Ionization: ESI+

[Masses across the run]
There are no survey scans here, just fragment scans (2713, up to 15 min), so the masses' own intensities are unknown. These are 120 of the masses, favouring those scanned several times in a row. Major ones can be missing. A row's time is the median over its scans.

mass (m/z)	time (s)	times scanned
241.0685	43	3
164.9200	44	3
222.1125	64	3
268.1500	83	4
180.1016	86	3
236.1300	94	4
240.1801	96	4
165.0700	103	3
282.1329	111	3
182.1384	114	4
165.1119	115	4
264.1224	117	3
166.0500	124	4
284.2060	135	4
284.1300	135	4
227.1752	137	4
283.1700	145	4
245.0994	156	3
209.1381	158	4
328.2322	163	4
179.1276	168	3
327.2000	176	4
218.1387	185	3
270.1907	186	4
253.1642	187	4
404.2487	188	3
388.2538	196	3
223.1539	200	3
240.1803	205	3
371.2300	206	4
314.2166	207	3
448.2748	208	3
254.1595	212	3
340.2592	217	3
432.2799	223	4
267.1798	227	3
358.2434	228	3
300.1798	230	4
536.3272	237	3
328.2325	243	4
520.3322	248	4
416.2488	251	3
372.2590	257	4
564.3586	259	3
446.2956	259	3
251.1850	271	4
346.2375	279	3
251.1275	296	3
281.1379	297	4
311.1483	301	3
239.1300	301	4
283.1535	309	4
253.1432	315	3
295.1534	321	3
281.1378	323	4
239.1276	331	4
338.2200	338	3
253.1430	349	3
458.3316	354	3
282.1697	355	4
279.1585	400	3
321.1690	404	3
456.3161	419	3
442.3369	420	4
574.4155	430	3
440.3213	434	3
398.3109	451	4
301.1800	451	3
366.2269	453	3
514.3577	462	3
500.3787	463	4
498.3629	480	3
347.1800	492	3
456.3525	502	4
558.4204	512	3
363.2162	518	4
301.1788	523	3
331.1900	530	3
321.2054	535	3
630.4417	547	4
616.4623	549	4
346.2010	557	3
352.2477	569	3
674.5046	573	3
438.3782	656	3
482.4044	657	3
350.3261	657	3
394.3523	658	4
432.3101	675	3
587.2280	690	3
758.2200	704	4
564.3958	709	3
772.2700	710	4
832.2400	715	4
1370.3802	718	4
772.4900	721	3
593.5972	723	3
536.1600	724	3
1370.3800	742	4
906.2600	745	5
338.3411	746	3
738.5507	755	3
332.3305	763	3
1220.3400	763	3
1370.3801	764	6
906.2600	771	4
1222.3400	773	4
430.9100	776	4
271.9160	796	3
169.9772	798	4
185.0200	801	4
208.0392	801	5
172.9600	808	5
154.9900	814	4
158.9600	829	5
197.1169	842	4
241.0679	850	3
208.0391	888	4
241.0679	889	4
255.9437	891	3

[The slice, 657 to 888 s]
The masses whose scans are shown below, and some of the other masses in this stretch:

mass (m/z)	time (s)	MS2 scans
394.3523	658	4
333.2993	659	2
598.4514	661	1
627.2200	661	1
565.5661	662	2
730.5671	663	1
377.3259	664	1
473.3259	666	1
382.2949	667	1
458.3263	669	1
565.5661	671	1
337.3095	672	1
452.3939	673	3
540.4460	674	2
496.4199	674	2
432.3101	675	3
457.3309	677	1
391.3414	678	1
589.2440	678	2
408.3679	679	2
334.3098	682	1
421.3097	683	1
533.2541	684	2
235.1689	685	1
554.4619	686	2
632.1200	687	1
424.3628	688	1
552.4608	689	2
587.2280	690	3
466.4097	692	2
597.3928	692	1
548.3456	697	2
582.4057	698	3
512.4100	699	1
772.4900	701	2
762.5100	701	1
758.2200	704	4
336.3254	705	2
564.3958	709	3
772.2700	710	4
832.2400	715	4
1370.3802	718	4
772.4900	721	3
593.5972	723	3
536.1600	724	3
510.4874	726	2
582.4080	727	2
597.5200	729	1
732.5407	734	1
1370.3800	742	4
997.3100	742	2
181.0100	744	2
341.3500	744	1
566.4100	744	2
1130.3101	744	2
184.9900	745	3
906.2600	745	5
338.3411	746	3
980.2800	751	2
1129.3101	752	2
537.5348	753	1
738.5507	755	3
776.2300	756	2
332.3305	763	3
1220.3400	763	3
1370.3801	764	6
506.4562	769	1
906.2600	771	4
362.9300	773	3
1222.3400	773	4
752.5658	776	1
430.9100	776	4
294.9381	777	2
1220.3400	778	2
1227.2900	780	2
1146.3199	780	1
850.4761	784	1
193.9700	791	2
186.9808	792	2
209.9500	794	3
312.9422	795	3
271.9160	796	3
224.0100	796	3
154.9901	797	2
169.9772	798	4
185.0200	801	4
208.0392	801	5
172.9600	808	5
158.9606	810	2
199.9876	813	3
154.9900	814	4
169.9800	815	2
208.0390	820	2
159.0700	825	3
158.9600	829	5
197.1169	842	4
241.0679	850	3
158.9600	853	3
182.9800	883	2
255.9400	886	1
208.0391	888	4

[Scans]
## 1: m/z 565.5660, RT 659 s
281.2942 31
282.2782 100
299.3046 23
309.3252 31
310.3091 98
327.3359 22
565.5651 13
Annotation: Likely N-[2-(hexadecanoylamino)ethyl]octadecanamide, CCCCCCCCCCCCCCCCCC(=O)NCCNC(=O)CCCCCCCCCCCCCCC or a close isomer (C36H72N2O2, [M+H]+). Likely class: Fatty Acyls.
Peak formulas, by exact mass: 565.5651 C36H73N2O2+ (precursor) | 327.3359 C20H43N2O+ | 310.3091 C20H40NO+ | 309.3252 C20H41N2+ | 299.3046 C18H39N2O+ | 282.2782 C18H36NO+ | 281.2942 C18H37N2+

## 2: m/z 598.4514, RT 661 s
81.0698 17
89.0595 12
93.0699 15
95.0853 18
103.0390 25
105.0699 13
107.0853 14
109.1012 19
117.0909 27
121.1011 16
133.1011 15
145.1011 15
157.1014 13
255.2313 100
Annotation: Likely formula C30H60O10 ([M+NH4]+, ion C30H64NO10+).
Peak formulas, by exact mass: 255.2313 C16H31O2+ | 157.1014 C12H13+ | 117.0909 C6H13O2+ | 109.1012 C8H13+ | 107.0853 C8H11+ | 105.0699 C8H9+ | 103.0390 C4H7O3+ | 95.0853 C7H11+ | 93.0699 C7H9+ | 89.0595 C4H9O2+ | 81.0698 C6H9+

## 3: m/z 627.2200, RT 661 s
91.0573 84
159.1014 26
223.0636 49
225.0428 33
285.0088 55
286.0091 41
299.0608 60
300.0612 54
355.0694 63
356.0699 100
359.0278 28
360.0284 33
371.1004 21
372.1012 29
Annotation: Likely siloxane background ion.

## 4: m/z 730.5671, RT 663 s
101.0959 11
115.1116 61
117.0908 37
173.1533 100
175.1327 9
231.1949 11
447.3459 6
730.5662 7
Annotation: Likely formula C37H76O12 ([M+NH4]+, ion C37H80NO12+). Likely class: Organooxygen compounds.
Ranked candidates for C37H76O12 [M+NH4]+: 0.38 CCCCOCC(C)OCC(C)OCC(C)OCC(C)OCC(C)OCC(C)OCC(C)OCC(C)OCC(C)OCC(C)OCC(C)O | 0.13 CCCCOC(C)COC(C)COC(C)COC(C)COC(C)COC(C)COC(C)COC(C)COC(C)COC(C)COC(C)CO | 0.03 CCCCOCCCOCCCOCCCOCCCOCCCOCCCOCCCOCCCOCCCOCCCOCCCO | 0.46 not listed
Peak formulas, by exact mass: 730.5662 C37H80NO12+ (precursor) | 231.1949 C13H27O3+ | 175.1327 C9H19O3+ | 173.1533 C10H21O2+ | 117.0908 C6H13O2+ | 115.1116 C7H15O+ | 101.0959 C6H13O+

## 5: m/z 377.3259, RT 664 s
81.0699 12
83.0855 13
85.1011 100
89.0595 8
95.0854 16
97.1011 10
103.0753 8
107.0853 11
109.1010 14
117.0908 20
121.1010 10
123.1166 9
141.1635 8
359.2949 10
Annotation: Likely formula C21H44O5 ([M+H]+, ion C21H45O5+).
Peak formulas, by exact mass: 141.1635 C10H21+ | 123.1166 C9H15+ | 117.0908 C6H13O2+ | 109.1010 C8H13+ | 107.0853 C8H11+ | 103.0753 C5H11O2+ | 97.1011 C7H13+ | 95.0854 C7H11+ | 85.1011 C6H13+ | 83.0855 C6H11+ | 81.0699 C6H9+

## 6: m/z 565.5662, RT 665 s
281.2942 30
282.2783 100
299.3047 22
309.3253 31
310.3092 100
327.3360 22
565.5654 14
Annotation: Likely N-[2-(hexadecanoylamino)ethyl]octadecanamide, CCCCCCCCCCCCCCCCCC(=O)NCCNC(=O)CCCCCCCCCCCCCCC or a close isomer (C36H72N2O2, [M+H]+). Likely class: Fatty Acyls.
Peak formulas, by exact mass: 565.5654 C36H73N2O2+ (precursor) | 327.3360 C20H43N2O+ | 310.3092 C20H40NO+ | 309.3253 C20H41N2+ | 299.3047 C18H39N2O+ | 282.2783 C18H36NO+ | 281.2942 C18H37N2+

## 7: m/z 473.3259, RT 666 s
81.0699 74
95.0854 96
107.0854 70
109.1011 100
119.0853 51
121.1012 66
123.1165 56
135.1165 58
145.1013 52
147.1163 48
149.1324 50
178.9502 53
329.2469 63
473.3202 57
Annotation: Ranked ion formulas (unconfirmed): C29H45O5+, score 0.86. Under C29H45O5+: fragments: 329.2469 C22H33O2+, 149.1324 C11H17+, 147.1163 C11H15+, 135.1165 C10H15+, 123.1165 C9H15+, 119.0853 C9H11+, 109.1011 C8H13+, 107.0854 C8H11+, 95.0854 C7H11+, 81.0699 C6H9+.

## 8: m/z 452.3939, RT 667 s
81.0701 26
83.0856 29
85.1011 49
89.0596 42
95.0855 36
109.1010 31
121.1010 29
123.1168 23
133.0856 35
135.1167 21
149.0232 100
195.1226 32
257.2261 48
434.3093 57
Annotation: Composition C24H54NO6+; not identified further. Likely class: Organooxygen compounds. A better scan would help confirm this.
Peak formulas, by exact mass: 195.1226 C8H19O5+ | 135.1167 C10H15+ | 123.1168 C9H15+ | 109.1010 C8H13+ | 95.0855 C7H11+ | 85.1011 C6H13+ | 83.0856 C6H11+ | 81.0701 C6H9+

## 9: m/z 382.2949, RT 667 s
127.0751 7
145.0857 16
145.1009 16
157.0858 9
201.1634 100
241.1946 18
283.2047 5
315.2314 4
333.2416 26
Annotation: Likely formula C22H36O4 ([M+NH4]+, ion C22H40NO4+). Likely class: Prenol lipids.
Ranked candidates for C22H36O4 [M+NH4]+: 0.43 COCC1=CCC2C(C)(C)CCCC2(C)C12CCC(C)(CC(=O)OC)O2 | 0.57 not listed
Peak formulas, by exact mass: 333.2416 C21H33O3+ | 315.2314 C21H31O2+ | 283.2047 C20H27O+ | 201.1634 C15H21+ | 157.0858 C8H13O3+ | 127.0751 C7H11O2+

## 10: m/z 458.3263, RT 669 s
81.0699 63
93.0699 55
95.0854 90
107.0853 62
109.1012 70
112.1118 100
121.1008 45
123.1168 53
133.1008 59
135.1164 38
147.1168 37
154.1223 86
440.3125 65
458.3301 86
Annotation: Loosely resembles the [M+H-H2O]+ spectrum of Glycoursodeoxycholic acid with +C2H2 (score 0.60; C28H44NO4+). Small ions: 154.1223 C9H16NO+, 147.1168 C11H15+, 135.1164 C10H15+, 123.1168 C9H15+, 112.1118 C7H14N+, 109.1012 C8H13+, 107.0853 C8H11+, 95.0854 C7H11+, 93.0699 C7H9+, 81.0699 C6H9+.

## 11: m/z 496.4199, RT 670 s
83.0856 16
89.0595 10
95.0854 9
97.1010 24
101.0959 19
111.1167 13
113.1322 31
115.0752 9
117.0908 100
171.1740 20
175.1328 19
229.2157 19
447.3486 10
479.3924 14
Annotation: Likely formula C26H54O7 ([M+NH4]+, ion C26H58NO7+). Likely class: Organooxygen compounds.
Ranked candidates for C26H54O7 [M+NH4]+: 0.14 CCCCCCCCOCC(C)OCC(C)OCC(C)OCC(C)OCC(C)OCC(C)O (in silico) | 0.07 CCCCCCCCOC(C)COC(C)COC(C)COC(C)COC(C)COC(C)CO | 0.79 not listed
Peak formulas, by exact mass: 479.3924 C26H55O7+ (loss of NH3) | 229.2157 C14H29O2+ | 175.1328 C9H19O3+ | 171.1740 C11H23O+ | 117.0908 C6H13O2+ | 115.0752 C6H11O2+ | 113.1322 C8H17+ | 111.1167 C8H15+ | 101.0959 C6H13O+ | 97.1010 C7H13+ | 95.0854 C7H11+ | 83.0856 C6H11+

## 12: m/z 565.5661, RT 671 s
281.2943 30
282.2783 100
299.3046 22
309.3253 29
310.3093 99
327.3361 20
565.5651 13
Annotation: Likely N-[2-(hexadecanoylamino)ethyl]octadecanamide, CCCCCCCCCCCCCCCCCC(=O)NCCNC(=O)CCCCCCCCCCCCCCC or a close isomer (C36H72N2O2, [M+H]+). Likely class: Fatty Acyls.
Peak formulas, by exact mass: 565.5651 C36H73N2O2+ (precursor) | 327.3361 C20H43N2O+ | 310.3093 C20H40NO+ | 309.3253 C20H41N2+ | 299.3046 C18H39N2O+ | 282.2783 C18H36NO+ | 281.2943 C18H37N2+

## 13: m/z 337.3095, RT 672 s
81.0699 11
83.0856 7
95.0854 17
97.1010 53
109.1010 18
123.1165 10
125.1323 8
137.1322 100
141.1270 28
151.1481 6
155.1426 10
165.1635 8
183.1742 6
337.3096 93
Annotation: Composition C22H41O2+; not identified further.
Peak formulas, by exact mass: 337.3096 C22H41O2+ (precursor) | 183.1742 C12H23O+ | 165.1635 C12H21+ | 155.1426 C10H19O+ | 151.1481 C11H19+ | 141.1270 C9H17O+ | 137.1322 C10H17+ | 125.1323 C9H17+ | 123.1165 C9H15+ | 109.1010 C8H13+ | 97.1010 C7H13+ | 95.0854 C7H11+ | 83.0856 C6H11+ | 81.0699 C6H9+

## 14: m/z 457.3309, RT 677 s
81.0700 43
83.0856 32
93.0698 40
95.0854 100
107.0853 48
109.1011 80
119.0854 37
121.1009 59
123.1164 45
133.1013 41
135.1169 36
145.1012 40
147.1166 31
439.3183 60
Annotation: Composition C29H45O4+; not identified further.
Peak formulas, by exact mass: 439.3183 C29H43O3+ (loss of H2O) | 147.1166 C11H15+ | 135.1169 C10H15+ | 123.1164 C9H15+ | 119.0854 C9H11+ | 109.1011 C8H13+ | 107.0853 C8H11+ | 95.0854 C7H11+ | 93.0698 C7H9+ | 83.0856 C6H11+ | 81.0700 C6H9+

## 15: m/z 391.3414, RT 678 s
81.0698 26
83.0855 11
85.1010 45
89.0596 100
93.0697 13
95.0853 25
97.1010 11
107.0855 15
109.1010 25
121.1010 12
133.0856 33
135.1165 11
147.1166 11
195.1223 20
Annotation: Likely formula C22H46O5 ([M+H]+, ion C22H47O5+). Likely class: Organooxygen compounds.
Ranked candidates for C22H46O5 [M+H]+: 0.37 2-[2-[2-(2-tetradecoxyethoxy)ethoxy]ethoxy]ethanol, CCCCCCCCCCCCCCOCCOCCOCCOCCO | 0.63 not listed
Peak formulas, by exact mass: 195.1223 C8H19O5+ | 147.1166 C11H15+ | 135.1165 C10H15+ | 109.1010 C8H13+ | 107.0855 C8H11+ | 97.1010 C7H13+ | 95.0853 C7H11+ | 93.0697 C7H9+ | 85.1010 C6H13+ | 83.0855 C6H11+ | 81.0698 C6H9+

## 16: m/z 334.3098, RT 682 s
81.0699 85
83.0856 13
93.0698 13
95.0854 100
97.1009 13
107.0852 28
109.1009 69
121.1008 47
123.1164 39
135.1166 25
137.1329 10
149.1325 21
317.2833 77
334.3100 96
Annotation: Composition C22H40NO+; not identified further.
Peak formulas, by exact mass: 334.3100 C22H40NO+ (precursor) | 317.2833 C22H37O+ (loss of NH3) | 149.1325 C11H17+ | 137.1329 C10H17+ | 135.1166 C10H15+ | 123.1164 C9H15+ | 109.1009 C8H13+ | 107.0852 C8H11+ | 97.1009 C7H13+ | 95.0854 C7H11+ | 93.0698 C7H9+ | 83.0856 C6H11+ | 81.0699 C6H9+

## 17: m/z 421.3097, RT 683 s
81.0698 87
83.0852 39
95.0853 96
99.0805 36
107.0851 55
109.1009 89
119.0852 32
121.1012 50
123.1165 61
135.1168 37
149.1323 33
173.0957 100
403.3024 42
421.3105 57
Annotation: Tentative composition C29H41O2+.
Peak formulas, by exact mass: 421.3105 C29H41O2+ (precursor) | 173.0957 C12H13O+ | 149.1323 C11H17+ | 135.1168 C10H15+ | 123.1165 C9H15+ | 119.0852 C9H11+ | 109.1009 C8H13+ | 107.0851 C8H11+ | 99.0805 C6H11O+ | 95.0853 C7H11+ | 83.0852 C6H11+ | 81.0698 C6H9+

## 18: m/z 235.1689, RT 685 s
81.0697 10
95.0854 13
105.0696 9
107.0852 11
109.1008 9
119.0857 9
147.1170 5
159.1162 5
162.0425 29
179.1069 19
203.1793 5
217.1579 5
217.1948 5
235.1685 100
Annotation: Composition C15H23O2+; not identified further.
Ranked candidates: 0.27 Valerenic acid, CC(=CC1CCC(C)C2CCC(C)=C12)C(=O)O as [M+H]+ | 0.08 7-methylidene-10-oxo-4-propan-2-ylundec-5-enoic acid, C=C(C=CC(CCC(=O)O)C(C)C)CCC(C)=O as [M+H-H2O]+ | 0.05 CC1CCC2C(C(=O)O)=CC3CC(C)(C)CC132 as [M+H]+ | 0.60 not listed
Peak formulas, by exact mass: 235.1685 C15H23O2+ (precursor) | 217.1579 C15H21O+ (loss of H2O) | 179.1069 C11H15O2+ (loss of C4H8) | 147.1170 C11H15+ (loss of C4H8O2) | 119.0857 C9H11+ | 109.1008 C8H13+ | 107.0852 C8H11+ | 105.0696 C8H9+ | 95.0854 C7H11+ | 81.0697 C6H9+

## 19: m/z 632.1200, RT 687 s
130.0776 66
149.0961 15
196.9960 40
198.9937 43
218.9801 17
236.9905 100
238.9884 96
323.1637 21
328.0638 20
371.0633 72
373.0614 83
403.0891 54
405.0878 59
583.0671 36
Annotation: Small ions: 149.0961 C10H13O+.

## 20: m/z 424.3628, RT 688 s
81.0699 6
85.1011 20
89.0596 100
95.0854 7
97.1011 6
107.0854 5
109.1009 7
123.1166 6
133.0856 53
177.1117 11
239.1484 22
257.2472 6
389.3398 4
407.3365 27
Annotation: Likely Laureth-5, CCCCCCCCCCCCOCCOCCOCCOCCOCCO or a close isomer (C22H46O6, [M+NH4]+). Likely class: Organooxygen compounds.
Peak formulas, by exact mass: 407.3365 C22H47O6+ (loss of NH3) | 239.1484 C10H23O6+ | 123.1166 C9H15+ | 109.1009 C8H13+ | 107.0854 C8H11+ | 97.1011 C7H13+ | 95.0854 C7H11+ | 85.1011 C6H13+ | 81.0699 C6H9+

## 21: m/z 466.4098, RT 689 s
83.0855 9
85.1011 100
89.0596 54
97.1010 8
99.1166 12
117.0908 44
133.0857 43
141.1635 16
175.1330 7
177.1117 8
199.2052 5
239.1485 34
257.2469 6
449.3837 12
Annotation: Likely formula C25H52O6 ([M+NH4]+, ion C25H56NO6+). Likely class: Organooxygen compounds.
Ranked candidates for C25H52O6 [M+NH4]+: 0.19 CCCCCCCCCCOCC(C)OCC(C)OCC(C)OCC(C)OCC(C)O (in silico) | 0.04 CCCCCCCCCCOC(C)COC(C)COC(C)COC(C)COC(C)CO | 0.77 not listed
Peak formulas, by exact mass: 449.3837 C25H53O6+ (loss of NH3) | 239.1485 C10H23O6+ | 199.2052 C13H27O+ | 175.1330 C9H19O3+ | 141.1635 C10H21+ | 117.0908 C6H13O2+ | 99.1166 C7H15+ | 97.1010 C7H13+ | 85.1011 C6H13+ | 83.0855 C6H11+

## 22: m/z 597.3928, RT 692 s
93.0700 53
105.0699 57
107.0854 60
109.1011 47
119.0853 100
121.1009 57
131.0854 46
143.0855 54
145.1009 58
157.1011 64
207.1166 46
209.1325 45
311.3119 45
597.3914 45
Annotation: Composition C40H53O4+; not identified further. Likely class: Prenol lipids.
Peak formulas, by exact mass: 597.3914 C40H53O4+ (precursor) | 209.1325 C16H17+ | 207.1166 C16H15+ | 157.1011 C12H13+ | 143.0855 C11H11+ | 131.0854 C10H11+ | 119.0853 C9H11+ | 109.1011 C8H13+ | 107.0854 C8H11+ | 105.0699 C8H9+ | 93.0700 C7H9+

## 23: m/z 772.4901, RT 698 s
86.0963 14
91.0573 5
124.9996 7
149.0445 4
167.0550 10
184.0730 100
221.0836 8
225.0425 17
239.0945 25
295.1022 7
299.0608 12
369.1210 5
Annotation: [M+H]+ of PC 36:9, C44H70NO8P (rule-based lipid annotation).
Peak formulas, by exact mass: 239.0945 C15H13NO2+• | 225.0425 C13H7NO3+• | 184.0730 C5H15NO4P+ | 149.0445 C5H9O5+ | 124.9996 C2H6O4P+ | 86.0963 C5H12N+

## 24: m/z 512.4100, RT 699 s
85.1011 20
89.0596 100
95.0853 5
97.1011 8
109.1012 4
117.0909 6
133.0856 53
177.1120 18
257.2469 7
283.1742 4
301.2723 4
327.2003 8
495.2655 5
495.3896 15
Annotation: The ion is best explained as C33H54NO3+.
Peak formulas, by exact mass: 301.2723 C18H37O3+ | 257.2469 C16H33O2+ | 117.0909 C6H13O2+ | 109.1012 C8H13+ | 97.1011 C7H13+ | 95.0853 C7H11+ | 85.1011 C6H13+

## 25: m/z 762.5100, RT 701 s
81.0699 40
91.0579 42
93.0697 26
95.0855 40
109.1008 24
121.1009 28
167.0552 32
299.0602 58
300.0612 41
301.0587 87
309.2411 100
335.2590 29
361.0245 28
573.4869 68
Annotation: Small ions: 109.1008 C8H13+, 95.0855 C7H11+, 93.0697 C7H9+, 81.0699 C6H9+.

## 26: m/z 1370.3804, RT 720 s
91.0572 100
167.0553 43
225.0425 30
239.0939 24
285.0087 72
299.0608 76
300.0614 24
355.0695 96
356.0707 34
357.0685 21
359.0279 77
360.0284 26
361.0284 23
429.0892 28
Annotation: Likely siloxane background ion.

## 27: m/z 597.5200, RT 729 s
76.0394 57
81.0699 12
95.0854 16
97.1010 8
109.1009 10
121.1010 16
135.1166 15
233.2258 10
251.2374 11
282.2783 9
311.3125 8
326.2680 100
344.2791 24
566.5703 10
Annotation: Tentative composition C35H69N2O5+.
Peak formulas, by exact mass: 344.2791 C19H38NO4+ | 326.2680 C19H36NO3+ | 282.2783 C18H36NO+ | 251.2374 C17H31O+ | 233.2258 C17H29+ | 135.1166 C10H15+ | 109.1009 C8H13+ | 97.1010 C7H13+ | 95.0854 C7H11+ | 81.0699 C6H9+ | 76.0394 C2H6NO2+

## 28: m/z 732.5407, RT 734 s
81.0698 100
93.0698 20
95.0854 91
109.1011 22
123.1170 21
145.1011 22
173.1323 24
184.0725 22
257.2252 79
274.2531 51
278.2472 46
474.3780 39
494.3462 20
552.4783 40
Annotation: Tentative composition C43H74NO8+. This ion alone may not settle the call.
Peak formulas, by exact mass: 552.4783 C37H62NO2+ | 494.3462 C28H48NO6+ | 474.3780 C26H52NO6+ | 278.2472 C18H32NO+ | 274.2531 C19H32N+ | 257.2252 C19H29+ | 173.1323 C13H17+ | 123.1170 C9H15+ | 109.1011 C8H13+ | 95.0854 C7H11+ | 93.0698 C7H9+ | 81.0698 C6H9+

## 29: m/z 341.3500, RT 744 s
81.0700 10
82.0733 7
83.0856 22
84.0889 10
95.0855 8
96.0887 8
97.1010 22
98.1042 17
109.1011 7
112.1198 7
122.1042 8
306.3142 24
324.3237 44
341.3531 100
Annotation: Mass differences fit NH3 to 324.3237. Small ions: 109.1011 C8H13+, 97.1010 C7H13+, 95.0855 C7H11+, 83.0856 C6H11+, 81.0700 C6H9+.

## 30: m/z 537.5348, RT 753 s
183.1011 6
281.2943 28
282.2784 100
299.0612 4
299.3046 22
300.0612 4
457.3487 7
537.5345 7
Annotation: Likely N-[2-(hexadecanoylamino)ethyl]hexadecanamide, CCCCCCCCCCCCCCCC(=O)NCCNC(=O)CCCCCCCCCCCCCCC or a close isomer (C34H68N2O2, [M+H]+). Likely class: Fatty Acyls.
Peak formulas, by exact mass: 537.5345 C34H69N2O2+ (precursor) | 299.3046 C18H39N2O+ | 282.2784 C18H36NO+ | 281.2943 C18H37N2+

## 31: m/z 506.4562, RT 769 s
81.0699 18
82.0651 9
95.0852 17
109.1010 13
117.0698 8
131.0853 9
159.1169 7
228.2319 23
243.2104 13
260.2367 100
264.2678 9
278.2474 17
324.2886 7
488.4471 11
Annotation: Tentatively the lipid Cer 32:3;O2 (C32H59NO3, [M+H]+).
Peak formulas, by exact mass: 324.2886 C20H38NO2+ | 278.2474 C18H32NO+ | 264.2678 C18H34N+ | 260.2367 C18H30N+ | 243.2104 C18H27+ | 228.2319 C14H30NO+ | 131.0853 C10H11+ | 117.0698 C9H9+ | 109.1010 C8H13+ | 95.0852 C7H11+ | 82.0651 C5H8N+ | 81.0699 C6H9+

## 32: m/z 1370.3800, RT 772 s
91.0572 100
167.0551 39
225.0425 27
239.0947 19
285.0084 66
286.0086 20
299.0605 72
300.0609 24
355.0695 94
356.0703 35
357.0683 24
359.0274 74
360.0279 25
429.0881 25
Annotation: Likely siloxane background ion.

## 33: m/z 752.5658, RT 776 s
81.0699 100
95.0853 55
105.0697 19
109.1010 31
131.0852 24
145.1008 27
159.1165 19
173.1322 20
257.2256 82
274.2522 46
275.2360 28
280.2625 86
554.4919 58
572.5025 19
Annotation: Probably HexCer 37:4;O3, C43H77NO9, as [M+H]+.
Peak formulas, by exact mass: 572.5025 C37H66NO3+ | 554.4919 C37H64NO2+ | 280.2625 C18H34NO+ | 275.2360 C19H31O+ | 274.2522 C19H32N+ | 257.2256 C19H29+ | 173.1322 C13H17+ | 131.0852 C10H11+ | 109.1010 C8H13+ | 105.0697 C8H9+ | 95.0853 C7H11+ | 81.0699 C6H9+

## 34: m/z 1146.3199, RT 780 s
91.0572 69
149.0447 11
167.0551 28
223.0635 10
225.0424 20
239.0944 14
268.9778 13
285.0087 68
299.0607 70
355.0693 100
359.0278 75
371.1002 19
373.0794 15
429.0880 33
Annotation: Likely siloxane background ion.

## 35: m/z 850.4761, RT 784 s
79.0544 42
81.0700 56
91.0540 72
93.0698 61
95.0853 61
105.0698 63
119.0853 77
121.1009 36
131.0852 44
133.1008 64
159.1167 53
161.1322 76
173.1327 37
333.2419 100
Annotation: Small ions: 173.1327 C13H17+, 161.1322 C12H17+, 131.0852 C10H11+, 119.0853 C9H11+, 105.0698 C8H9+, 95.0853 C7H11+, 93.0698 C7H9+, 91.0540 C7H7+, 81.0700 C6H9+, 79.0544 C6H7+.

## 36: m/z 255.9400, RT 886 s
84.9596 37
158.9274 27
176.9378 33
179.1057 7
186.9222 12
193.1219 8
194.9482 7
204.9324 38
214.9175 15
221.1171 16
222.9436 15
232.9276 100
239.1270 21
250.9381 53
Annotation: Likely inorganic or metal-containing ion.

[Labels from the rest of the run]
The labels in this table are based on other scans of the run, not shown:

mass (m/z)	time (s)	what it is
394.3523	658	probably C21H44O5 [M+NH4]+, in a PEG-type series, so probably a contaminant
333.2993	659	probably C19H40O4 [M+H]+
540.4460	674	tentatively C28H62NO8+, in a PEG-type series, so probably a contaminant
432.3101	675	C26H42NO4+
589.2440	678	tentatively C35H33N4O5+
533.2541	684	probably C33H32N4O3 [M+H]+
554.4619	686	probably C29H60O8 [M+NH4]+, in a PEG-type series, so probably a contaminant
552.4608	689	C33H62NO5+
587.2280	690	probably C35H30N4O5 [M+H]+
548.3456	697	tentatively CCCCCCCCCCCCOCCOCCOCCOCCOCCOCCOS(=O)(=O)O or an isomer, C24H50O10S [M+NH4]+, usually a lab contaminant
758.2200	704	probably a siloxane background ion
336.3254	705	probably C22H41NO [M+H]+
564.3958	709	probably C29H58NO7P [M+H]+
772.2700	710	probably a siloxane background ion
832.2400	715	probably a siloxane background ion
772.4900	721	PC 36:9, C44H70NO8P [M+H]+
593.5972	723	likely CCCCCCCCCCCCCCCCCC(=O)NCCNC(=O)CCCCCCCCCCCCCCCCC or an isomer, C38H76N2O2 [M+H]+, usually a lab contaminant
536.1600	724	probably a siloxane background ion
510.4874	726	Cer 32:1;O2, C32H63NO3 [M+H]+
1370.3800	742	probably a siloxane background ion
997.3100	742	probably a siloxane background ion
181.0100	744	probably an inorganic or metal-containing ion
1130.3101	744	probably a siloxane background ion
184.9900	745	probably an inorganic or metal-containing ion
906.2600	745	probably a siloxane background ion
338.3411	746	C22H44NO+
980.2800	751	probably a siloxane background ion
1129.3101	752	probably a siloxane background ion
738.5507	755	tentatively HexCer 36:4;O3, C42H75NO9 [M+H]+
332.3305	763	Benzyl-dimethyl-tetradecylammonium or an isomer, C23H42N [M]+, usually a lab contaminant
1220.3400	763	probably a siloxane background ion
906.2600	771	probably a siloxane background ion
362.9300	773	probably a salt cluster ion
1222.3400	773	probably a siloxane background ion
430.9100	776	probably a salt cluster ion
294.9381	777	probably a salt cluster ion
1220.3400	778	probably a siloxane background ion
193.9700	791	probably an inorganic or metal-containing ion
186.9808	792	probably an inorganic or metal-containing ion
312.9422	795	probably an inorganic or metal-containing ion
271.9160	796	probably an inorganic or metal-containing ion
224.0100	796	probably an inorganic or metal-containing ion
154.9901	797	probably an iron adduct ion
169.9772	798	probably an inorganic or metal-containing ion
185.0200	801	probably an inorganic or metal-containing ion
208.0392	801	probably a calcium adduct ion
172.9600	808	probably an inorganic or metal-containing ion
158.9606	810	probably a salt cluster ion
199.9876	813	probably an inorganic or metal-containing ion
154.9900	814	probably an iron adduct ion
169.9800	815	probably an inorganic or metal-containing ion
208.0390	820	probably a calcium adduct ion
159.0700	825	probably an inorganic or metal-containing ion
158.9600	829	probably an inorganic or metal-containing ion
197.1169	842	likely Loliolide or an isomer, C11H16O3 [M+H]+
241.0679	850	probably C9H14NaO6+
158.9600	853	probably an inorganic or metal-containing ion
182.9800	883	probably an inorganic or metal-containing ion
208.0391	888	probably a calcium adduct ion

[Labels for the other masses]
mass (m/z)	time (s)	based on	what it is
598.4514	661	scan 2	probably C30H60O10 [M+NH4]+
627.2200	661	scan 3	probably a siloxane background ion
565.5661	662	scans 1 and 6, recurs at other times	likely N-[2-(hexadecanoylamino)ethyl]octadecanamide or an isomer, C36H72N2O2 [M+H]+, usually a lab contaminant (perhaps background, or a peak's tail)
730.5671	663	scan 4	probably C37H76O12 [M+NH4]+
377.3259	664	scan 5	probably C21H44O5 [M+H]+
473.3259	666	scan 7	unknown
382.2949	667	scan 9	probably C22H36O4 [M+NH4]+
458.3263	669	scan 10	unknown
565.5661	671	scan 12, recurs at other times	likely N-[2-(hexadecanoylamino)ethyl]octadecanamide or an isomer, C36H72N2O2 [M+H]+, usually a lab contaminant (perhaps background, or a peak's tail)
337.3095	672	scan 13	C22H41O2+
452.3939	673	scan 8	probably C24H54NO6+, in a PEG-type series, so probably a contaminant
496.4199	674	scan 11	probably C26H54O7 [M+NH4]+, in a PEG-type series, so probably a contaminant
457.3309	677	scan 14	C29H45O4+
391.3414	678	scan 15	probably C22H46O5 [M+H]+
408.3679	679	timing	probably [M+NH4]+ of the molecule that gives 391.3414 (C22H46O5)
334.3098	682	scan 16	C22H40NO+
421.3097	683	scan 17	tentatively C29H41O2+
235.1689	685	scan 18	C15H23O2+
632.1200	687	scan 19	unknown
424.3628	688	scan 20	likely Laureth-5 or an isomer, C22H46O6 [M+NH4]+, usually a lab contaminant
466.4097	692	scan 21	probably C25H52O6 [M+NH4]+, in a PEG-type series, so probably a contaminant
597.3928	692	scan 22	C40H53O4+
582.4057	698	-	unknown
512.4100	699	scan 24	C33H54NO3+
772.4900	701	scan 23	PC 36:9, C44H70NO8P [M+H]+
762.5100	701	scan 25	unknown
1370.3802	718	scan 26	probably a siloxane background ion
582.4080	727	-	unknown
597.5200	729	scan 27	tentatively C35H69N2O5+
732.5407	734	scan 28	tentatively C43H74NO8+
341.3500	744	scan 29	unknown
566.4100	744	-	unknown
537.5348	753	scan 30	likely N-[2-(hexadecanoylamino)ethyl]hexadecanamide or an isomer, C34H68N2O2 [M+H]+, usually a lab contaminant
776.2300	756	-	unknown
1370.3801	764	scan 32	probably a siloxane background ion
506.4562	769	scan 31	tentatively Cer 32:3;O2, C32H59NO3 [M+H]+
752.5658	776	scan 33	likely HexCer 37:4;O3, C43H77NO9 [M+H]+
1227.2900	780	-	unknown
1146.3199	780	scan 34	probably a siloxane background ion
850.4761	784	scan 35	unknown
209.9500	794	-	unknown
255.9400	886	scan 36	probably an inorganic or metal-containing ion

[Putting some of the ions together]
- At 678 s, 2 masses probably come from one molecule, C22H46O5: 391.3414 [M+H]+ and 408.3679 [M+NH4]+.